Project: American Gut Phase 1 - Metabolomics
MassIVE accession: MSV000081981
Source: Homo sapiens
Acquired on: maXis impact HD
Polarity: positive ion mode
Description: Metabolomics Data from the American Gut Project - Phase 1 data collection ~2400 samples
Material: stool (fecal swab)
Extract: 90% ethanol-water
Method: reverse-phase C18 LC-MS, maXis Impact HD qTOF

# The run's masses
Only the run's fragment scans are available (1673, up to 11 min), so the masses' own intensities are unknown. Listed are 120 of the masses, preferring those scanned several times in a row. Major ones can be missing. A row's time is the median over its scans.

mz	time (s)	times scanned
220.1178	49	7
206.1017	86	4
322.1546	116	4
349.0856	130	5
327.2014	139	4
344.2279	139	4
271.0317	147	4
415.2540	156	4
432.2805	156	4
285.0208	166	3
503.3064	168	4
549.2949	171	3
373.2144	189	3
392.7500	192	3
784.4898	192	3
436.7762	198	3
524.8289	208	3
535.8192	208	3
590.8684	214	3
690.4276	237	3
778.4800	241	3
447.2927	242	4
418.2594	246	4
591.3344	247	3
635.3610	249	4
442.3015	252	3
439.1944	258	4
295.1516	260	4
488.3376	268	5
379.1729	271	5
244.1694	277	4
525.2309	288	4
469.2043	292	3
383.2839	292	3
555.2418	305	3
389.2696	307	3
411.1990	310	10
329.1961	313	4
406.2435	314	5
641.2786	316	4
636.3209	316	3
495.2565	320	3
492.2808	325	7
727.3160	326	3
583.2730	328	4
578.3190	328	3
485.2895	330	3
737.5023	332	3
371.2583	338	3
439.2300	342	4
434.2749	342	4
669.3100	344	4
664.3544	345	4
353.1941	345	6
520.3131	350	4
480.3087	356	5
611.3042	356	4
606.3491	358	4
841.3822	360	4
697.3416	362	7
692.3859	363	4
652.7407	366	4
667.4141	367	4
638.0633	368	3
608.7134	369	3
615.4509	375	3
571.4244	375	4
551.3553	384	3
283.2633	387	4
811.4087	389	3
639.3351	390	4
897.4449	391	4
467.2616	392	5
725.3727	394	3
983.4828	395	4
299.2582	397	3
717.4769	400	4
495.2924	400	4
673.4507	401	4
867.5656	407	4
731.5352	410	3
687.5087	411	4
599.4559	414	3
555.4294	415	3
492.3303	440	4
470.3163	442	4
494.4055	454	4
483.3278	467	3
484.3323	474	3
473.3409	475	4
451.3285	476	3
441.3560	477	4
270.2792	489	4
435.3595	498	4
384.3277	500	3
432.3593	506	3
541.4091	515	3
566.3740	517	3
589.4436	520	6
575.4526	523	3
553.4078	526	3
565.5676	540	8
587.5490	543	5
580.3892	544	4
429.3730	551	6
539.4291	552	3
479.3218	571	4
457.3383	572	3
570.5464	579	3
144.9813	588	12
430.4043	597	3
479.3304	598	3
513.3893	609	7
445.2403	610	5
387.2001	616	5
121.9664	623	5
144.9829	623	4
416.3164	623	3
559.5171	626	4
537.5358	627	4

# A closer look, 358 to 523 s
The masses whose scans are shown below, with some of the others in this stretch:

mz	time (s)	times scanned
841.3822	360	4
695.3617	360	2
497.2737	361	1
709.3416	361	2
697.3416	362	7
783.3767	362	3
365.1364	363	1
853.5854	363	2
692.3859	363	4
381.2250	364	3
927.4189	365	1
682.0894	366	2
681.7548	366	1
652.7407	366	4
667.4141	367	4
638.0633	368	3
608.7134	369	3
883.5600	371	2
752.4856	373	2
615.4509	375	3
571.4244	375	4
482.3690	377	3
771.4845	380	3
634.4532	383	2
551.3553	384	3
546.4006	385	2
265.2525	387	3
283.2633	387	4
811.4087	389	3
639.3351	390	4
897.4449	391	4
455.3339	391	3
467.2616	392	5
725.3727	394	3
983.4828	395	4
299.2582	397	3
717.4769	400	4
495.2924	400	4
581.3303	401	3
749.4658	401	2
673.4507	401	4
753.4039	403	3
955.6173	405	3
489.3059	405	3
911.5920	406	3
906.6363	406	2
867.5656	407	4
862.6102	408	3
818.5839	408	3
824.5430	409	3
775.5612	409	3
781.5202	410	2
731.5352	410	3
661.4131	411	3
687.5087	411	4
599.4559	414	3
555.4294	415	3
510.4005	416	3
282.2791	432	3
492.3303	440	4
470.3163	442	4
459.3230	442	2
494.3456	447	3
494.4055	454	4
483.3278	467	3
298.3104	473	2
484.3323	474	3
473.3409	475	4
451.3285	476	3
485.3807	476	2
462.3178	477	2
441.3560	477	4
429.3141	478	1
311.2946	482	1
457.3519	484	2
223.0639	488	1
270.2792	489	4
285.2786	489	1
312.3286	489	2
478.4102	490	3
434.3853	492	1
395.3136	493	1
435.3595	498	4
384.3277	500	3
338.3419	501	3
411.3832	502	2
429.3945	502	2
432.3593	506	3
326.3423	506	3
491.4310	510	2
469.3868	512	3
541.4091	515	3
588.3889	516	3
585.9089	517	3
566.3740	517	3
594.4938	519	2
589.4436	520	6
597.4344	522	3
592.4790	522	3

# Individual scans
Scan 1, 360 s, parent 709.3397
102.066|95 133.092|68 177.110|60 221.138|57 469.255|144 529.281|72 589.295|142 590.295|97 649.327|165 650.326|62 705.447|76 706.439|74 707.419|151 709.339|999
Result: Tentative composition C34H54NaO14+. A better scan would help confirm this.

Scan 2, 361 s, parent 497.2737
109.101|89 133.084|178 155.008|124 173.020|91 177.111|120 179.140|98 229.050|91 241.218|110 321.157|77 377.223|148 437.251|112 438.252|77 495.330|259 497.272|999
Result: Tentative composition C26H41O9+. A better scan would help confirm this.

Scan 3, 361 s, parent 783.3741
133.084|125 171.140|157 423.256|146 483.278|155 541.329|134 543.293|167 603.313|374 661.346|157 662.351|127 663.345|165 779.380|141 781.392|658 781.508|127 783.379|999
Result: No annotation.

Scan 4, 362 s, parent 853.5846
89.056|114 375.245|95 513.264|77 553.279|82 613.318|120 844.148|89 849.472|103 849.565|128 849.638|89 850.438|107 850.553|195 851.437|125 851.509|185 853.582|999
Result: Tentative composition C42H86NaO15+. This ion alone may not settle the call.

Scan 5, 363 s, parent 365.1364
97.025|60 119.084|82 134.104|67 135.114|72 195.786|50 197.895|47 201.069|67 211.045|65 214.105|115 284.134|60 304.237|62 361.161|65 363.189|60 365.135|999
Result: Tentative composition C20H22NaO5+. A better scan would help confirm this.

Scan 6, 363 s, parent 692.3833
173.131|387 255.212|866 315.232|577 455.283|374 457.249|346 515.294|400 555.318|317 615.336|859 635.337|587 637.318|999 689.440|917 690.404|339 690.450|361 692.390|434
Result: Tentative composition C33H58NO14+. A better scan would help confirm this.

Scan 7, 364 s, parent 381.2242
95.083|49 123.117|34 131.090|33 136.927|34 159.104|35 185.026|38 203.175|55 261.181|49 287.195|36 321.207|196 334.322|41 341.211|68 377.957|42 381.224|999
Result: Tentative composition C19H34NaO6+.

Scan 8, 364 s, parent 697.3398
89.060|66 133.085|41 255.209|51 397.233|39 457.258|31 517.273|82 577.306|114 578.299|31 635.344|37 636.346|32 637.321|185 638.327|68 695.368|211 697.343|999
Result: Tentative composition C33H54NaO14+. A better scan would help confirm this.

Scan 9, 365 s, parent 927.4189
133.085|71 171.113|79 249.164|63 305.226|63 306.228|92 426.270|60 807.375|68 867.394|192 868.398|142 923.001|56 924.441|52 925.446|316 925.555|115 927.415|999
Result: Tentative composition C43H68NaO20+. A better scan would help confirm this.

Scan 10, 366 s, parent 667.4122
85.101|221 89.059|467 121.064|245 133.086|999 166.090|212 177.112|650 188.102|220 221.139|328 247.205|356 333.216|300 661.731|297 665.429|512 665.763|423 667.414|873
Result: By mass alone: 89.059 C4H9O2+, 85.101 C6H13+. Commonly read as 89.059 (polyethylene glycol unit), though other structures fit.

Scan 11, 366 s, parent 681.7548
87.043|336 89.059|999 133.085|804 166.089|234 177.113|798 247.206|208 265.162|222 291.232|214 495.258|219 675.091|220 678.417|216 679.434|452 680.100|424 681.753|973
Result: By mass alone: 89.059 C4H9O2+, 87.043 C4H7O2+. Commonly read as 89.059 (polyethylene glycol unit), though other structures fit.

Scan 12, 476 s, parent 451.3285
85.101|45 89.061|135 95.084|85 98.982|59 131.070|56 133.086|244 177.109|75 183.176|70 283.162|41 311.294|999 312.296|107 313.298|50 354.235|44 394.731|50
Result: By mass alone: 131.070 C6H11O3+. Ranked ion formulas (unconfirmed): C23H47O8+ 0.08.

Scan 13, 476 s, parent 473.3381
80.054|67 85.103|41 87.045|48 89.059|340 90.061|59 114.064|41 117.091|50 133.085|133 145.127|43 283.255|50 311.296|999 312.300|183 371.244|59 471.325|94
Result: Tentatively Phylloquinone, CC(=CCC1=C(C)C(=O)c2ccccc2C1=O)CCCC(C)CCCC(C)CCCC(C)C or a related isomer (C31H46O2, [M+Na]+). A better scan would help confirm this. (p = 0.53).
Fragment ions:
  117.091: C6H13O2+
  311.296: C20H39O2+ (C11H7Na lost)

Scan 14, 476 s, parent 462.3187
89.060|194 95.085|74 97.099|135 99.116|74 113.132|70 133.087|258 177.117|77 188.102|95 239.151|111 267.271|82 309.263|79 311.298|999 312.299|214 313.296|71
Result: Tentative composition C27H44NO5+. A better scan would help confirm this. Some main peaks are unassigned, so the spectrum may be mixed.

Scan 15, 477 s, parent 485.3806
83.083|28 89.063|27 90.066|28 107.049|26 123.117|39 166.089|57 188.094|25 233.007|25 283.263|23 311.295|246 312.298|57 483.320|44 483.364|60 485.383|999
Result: Tentative composition C28H53O6+. A better scan would help confirm this.

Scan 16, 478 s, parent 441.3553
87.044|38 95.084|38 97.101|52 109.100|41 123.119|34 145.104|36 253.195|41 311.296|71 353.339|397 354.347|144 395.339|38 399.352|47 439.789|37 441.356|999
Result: Tentative composition C26H49O5+. A better scan would help confirm this. (p = 0.75).
Fragment ions:
  87.044: C4H7O2+
  97.101: C7H13+
  109.100: C8H13+
  353.339: C23H45O2+ (C3H4O3 lost)
  441.356: precursor
Chance of each structure for C26H48O5 [M+H]+:
  2-[2-(2-methylprop-2-enoyloxy)ethoxy]ethyl octadecanoate, C=C(C)C(=O)OCCOCCOC(=O)CCCCCCCCCCCCCCCCC, p=0.15
  other, p=0.85

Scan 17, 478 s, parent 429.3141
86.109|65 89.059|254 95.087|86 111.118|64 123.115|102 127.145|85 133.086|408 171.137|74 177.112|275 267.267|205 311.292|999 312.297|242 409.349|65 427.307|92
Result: Tentative composition C26H41N2O3+. A better scan would help confirm this.

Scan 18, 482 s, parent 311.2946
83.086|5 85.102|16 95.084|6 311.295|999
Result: Ion C20H39O2+, likely [M+H]+ of C20H38O2; structure open.

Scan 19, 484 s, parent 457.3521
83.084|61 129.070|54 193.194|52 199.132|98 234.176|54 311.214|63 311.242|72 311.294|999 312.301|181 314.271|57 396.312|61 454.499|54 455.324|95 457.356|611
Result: Precursor loses C6H10O4 to 311.294. By mass alone: 129.070 C10H9+.

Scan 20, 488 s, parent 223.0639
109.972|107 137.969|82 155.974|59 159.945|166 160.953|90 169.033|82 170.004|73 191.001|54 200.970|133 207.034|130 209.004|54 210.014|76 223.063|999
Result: Likely siloxane background ion. A better scan would help confirm this. (p = 0.93)

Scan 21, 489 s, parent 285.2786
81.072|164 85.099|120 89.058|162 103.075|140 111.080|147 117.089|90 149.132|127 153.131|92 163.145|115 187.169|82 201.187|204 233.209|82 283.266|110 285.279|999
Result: Ion C18H37O2+, likely [M+H]+ of C18H36O2; structure open.

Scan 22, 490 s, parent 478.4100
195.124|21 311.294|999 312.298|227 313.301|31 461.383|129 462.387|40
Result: Ion formula C26H56NO6+; adduct and structure open. Some main peaks are unassigned, so the spectrum may be mixed.

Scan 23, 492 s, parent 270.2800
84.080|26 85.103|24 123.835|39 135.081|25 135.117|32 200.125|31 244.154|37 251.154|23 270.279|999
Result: Tentative composition C17H36NO+. A better scan would help confirm this.

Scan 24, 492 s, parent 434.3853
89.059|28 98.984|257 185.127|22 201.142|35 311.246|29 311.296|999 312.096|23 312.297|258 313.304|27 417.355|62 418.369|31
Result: Ion formula C24H52NO5+; adduct and structure open. Some main peaks are unassigned, so the spectrum may be mixed.

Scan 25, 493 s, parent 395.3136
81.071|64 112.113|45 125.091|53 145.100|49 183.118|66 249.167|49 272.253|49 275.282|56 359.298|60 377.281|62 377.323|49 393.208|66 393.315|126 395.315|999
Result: Tentative composition C24H43O4+. A better scan would help confirm this.

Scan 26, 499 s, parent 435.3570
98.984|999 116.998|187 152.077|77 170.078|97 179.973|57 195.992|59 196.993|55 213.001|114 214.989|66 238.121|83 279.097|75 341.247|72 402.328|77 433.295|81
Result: Tentatively Tris(2-ethylhexyl)phosphate, CCCCC(CC)COP(=O)(OCC(CC)CCCC)OCC(CC)CCCC or a related isomer (C24H51O4P, [M+H]+). (p = 0.53). Likely class: Organic phosphoric acids and derivatives. A better scan would help confirm this.
Fragment ions:
  98.984: H4O4P+
Chance of each structure for C24H51O4P [M+H]+:
  Tris(2-ethylhexyl)phosphate, CCCCC(CC)COP(=O)(OCC(CC)CCCC)OCC(CC)CCCC, p=0.31
  didodecyl hydrogen phosphate, CCCCCCCCCCCCOP(=O)(O)OCCCCCCCCCCCC, p=0.07
  trioctyl phosphate, CCCCCCCCOP(=O)(OCCCCCCCC)OCCCCCCCC, p=0.04
  other, p=0.58

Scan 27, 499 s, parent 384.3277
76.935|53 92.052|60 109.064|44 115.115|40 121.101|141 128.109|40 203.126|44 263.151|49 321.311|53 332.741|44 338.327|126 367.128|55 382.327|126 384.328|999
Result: By mass alone: 121.101 C9H13+.

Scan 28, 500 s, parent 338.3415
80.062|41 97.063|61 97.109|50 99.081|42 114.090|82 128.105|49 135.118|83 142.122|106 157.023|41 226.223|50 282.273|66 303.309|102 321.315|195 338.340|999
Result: Ion C22H44NO+, likely [M+H]+ of C22H43NO; structure open.

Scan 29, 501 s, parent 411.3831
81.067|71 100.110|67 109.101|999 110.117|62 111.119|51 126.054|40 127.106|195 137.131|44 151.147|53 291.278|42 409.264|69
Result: Tentative composition C26H51O3+. (p = 0.86).
Fragment ions:
  109.101: C8H13+
  137.131: C10H17+
Chance of each structure for C26H50O3 [M+H]+:
  CCCC(C)(O)OCC1(O)CC(C)CCC1C(C)CCC(C)C1CCC(C)CC1, p=0.20
  4-(oxolan-2-yl)butan-2-yl octadecanoate, CCCCCCCCCCCCCCCCCC(=O)OC(C)CCC1CCCO1, p=0.10
  octyl (Z,12R)-12-hydroxyoctadec-9-enoate, CCCCCCCCOC(=O)CCCCCCCC=CCC(O)CCCCCC, p=0.08
  other, p=0.62

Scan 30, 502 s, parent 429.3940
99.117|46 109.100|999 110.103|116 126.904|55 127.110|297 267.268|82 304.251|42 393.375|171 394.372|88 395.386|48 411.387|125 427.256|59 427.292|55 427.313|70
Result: Ion formula C26H53O4+; adduct and structure open. A better scan would help confirm this. (p = 0.91).
Fragment ions:
  99.117: C7H15+
  109.100: C8H13+
  267.268: C18H35O+ (C8H18O3 lost)

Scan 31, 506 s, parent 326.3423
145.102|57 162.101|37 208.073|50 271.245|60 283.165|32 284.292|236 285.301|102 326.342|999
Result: Ion formula C21H44NO+; adduct and structure open. A better scan would help confirm this.

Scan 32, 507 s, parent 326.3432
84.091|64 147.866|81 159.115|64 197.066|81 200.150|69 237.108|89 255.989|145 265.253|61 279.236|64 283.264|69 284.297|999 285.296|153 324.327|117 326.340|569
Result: Ion formula C21H44NO+; adduct and structure open. A better scan would help confirm this.

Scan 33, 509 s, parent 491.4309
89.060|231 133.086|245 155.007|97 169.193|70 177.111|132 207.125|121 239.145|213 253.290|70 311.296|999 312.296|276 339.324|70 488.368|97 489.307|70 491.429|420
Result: Ion formula C28H59O6+; adduct and structure open. A better scan would help confirm this. Some main peaks are unassigned, so the spectrum may be mixed.

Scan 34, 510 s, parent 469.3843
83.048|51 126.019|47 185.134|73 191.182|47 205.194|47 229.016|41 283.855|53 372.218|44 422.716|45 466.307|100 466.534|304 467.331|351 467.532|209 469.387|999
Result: Tentative composition C26H54NaO5+. This ion alone may not settle the call.

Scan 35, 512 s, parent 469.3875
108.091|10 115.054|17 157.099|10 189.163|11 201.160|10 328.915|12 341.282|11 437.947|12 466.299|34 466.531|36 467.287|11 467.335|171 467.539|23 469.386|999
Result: Tentative composition C26H54NaO5+. This ion alone may not settle the call.

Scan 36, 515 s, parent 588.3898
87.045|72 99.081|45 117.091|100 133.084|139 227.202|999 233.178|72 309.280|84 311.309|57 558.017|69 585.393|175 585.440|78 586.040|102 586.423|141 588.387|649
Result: Tentative composition C34H54NO7+. A better scan would help confirm this.

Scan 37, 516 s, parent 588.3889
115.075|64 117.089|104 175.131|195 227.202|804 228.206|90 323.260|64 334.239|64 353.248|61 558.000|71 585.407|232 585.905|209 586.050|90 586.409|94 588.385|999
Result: Tentative composition C34H54NO7+. A better scan would help confirm this.

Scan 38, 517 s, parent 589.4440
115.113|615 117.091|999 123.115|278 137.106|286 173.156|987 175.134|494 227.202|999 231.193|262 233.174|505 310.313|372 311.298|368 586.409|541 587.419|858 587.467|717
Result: Tentative composition C36H61O6+. A better scan would help confirm this.

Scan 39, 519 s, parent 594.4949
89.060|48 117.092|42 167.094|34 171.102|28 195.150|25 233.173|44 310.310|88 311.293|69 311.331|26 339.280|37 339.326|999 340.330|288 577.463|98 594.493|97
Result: Ion C32H68NO8+, likely [M+NH4]+ of C32H64O8; structure open. Some main peaks are unassigned, so the spectrum may be mixed.

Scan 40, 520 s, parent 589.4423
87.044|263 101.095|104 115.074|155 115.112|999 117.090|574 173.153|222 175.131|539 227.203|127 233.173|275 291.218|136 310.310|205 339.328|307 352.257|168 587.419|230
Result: Tentative composition C36H61O6+. A better scan would help confirm this. (p = 0.79).
Fragment ions:
  87.044: C4H7O2+
  101.095: C6H13O+
  115.074: C6H11O2+
  115.112: C7H15O+
  117.090: C6H13O2+
  173.153: C10H21O2+
  233.173: C12H25O4+
  291.218: C15H31O5+

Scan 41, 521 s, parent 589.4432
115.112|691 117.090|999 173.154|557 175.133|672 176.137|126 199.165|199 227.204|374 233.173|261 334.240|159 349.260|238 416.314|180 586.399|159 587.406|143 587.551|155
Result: Tentative composition C36H61O6+. A better scan would help confirm this. (p = 0.79).
Fragment ions:
  115.112: C7H15O+
  117.090: C6H13O2+
  173.154: C10H21O2+
  175.133: C9H19O3+
  233.173: C12H25O4+
  349.260: C18H37O6+

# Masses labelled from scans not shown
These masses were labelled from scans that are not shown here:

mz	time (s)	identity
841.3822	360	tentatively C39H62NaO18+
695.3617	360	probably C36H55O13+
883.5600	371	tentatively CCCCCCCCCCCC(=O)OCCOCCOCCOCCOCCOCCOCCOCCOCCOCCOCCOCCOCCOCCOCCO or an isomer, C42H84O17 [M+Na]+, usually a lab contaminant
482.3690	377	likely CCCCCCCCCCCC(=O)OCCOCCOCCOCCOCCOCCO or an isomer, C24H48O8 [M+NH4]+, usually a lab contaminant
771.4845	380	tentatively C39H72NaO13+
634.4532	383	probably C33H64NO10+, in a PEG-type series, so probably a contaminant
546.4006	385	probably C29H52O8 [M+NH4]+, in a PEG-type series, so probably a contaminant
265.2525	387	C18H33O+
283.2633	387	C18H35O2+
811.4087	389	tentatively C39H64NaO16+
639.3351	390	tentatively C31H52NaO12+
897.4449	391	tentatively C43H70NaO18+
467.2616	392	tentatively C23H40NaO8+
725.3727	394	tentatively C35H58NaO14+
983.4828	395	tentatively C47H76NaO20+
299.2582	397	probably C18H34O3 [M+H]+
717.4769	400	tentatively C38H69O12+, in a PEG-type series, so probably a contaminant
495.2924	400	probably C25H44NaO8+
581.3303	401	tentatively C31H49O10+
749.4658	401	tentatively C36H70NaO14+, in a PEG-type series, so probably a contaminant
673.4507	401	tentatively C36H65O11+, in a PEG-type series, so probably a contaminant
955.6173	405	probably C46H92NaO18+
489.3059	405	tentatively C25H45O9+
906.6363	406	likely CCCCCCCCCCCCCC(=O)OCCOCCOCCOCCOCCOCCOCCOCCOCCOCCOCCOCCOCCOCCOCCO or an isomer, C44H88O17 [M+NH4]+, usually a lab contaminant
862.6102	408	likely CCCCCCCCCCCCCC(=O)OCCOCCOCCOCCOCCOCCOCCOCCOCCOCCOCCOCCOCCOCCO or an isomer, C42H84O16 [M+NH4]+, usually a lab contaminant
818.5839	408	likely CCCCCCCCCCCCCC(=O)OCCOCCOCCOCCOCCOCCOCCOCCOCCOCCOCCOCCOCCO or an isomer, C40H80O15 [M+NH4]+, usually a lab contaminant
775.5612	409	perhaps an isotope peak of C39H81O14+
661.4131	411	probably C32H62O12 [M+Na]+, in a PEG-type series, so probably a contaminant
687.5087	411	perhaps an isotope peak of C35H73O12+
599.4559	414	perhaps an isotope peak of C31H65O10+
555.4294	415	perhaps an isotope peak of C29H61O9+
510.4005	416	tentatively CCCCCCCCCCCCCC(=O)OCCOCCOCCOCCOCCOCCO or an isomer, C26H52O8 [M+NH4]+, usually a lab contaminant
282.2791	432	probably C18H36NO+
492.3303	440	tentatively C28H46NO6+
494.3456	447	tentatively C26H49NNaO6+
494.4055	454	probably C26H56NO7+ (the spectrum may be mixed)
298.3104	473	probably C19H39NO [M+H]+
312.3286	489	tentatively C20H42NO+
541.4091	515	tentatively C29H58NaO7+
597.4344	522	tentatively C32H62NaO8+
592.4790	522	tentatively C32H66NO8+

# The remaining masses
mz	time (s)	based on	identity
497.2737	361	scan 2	tentatively C26H41O9+
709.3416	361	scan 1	tentatively C34H54NaO14+
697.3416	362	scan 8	tentatively C33H54NaO14+
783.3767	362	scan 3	unknown
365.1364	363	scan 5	tentatively C20H22NaO5+
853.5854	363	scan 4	tentatively C42H86NaO15+
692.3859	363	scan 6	tentatively C33H58NO14+
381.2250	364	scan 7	tentatively C19H34NaO6+
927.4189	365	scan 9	tentatively C43H68NaO20+
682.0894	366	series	probably an ethoxylated polymer, in a series 44.026 Da apart in neutral mass
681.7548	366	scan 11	unknown
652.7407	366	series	probably an ethoxylated polymer, in a series 44.026 Da apart in neutral mass
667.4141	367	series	probably an ethoxylated polymer, in a series 44.026 Da apart in neutral mass
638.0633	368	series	probably an ethoxylated polymer, in a series 44.026 Da apart in neutral mass
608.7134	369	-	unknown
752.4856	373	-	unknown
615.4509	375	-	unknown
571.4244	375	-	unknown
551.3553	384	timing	probably [M+Na]+ of the molecule that gives 546.4006 (C29H52O8), in a PEG-type series, so probably a contaminant
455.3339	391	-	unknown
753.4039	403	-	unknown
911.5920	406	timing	probably [M+Na]+ of the molecule that gives 906.6363 (C44H88O17), usually a lab contaminant
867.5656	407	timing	probably [M+Na]+ of the molecule that gives 862.6102 (C42H84O16), usually a lab contaminant
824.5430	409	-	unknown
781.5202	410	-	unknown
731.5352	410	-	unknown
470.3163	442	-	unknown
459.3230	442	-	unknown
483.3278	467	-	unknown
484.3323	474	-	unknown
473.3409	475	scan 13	tentatively Phylloquinone or an isomer, C31H46O2 [M+Na]+
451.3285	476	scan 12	unknown
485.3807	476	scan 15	tentatively C28H53O6+
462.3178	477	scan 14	tentatively C27H44NO5+ (the spectrum may be mixed)
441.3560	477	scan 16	tentatively C26H49O5+
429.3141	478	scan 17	tentatively C26H41N2O3+
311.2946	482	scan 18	probably C20H38O2 [M+H]+
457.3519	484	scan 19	unknown
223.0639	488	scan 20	probably a siloxane background ion
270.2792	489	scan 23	tentatively C17H36NO+
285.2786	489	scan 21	probably C18H36O2 [M+H]+
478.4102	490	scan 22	probably C26H56NO6+ (the spectrum may be mixed)
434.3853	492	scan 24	probably C24H52NO5+ (the spectrum may be mixed)
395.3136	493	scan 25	tentatively C24H43O4+
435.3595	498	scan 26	tentatively Tris(2-ethylhexyl)phosphate or an isomer, C24H51O4P [M+H]+, usually a lab contaminant
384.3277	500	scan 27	unknown
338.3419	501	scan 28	probably C22H43NO [M+H]+
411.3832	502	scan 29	tentatively C26H51O3+
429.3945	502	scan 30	probably C26H53O4+
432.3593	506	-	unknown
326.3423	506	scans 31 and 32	probably C21H44NO+
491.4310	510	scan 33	probably C28H59O6+ (the spectrum may be mixed)
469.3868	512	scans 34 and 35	tentatively C26H54NaO5+
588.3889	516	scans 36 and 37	tentatively C34H54NO7+
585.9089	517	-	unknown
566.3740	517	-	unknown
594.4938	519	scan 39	probably C32H64O8 [M+NH4]+ (the spectrum may be mixed)
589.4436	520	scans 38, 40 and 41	tentatively C36H61O6+

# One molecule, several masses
- At 385 s, 2 masses probably come from one molecule, C29H52O8, in a PEG-type series, so probably a contaminant: 546.4006 [M+NH4]+ and 551.3553 [M+Na]+.
- At 406 s, 2 masses probably come from one molecule, likely CCCCCCCCCCCCCC(=O)OCCOCCOCCOCCOCCOCCOCCOCCOCCOCCOCCOCCOCCOCCOCCO or an isomer (C44H88O17), usually a lab contaminant: 906.6363 [M+NH4]+ and 911.5920 [M+Na]+.
- At 408 s, 2 masses probably come from one molecule, likely CCCCCCCCCCCCCC(=O)OCCOCCOCCOCCOCCOCCOCCOCCOCCOCCOCCOCCOCCOCCO or an isomer (C42H84O16), usually a lab contaminant: 862.6102 [M+NH4]+ and 867.5656 [M+Na]+.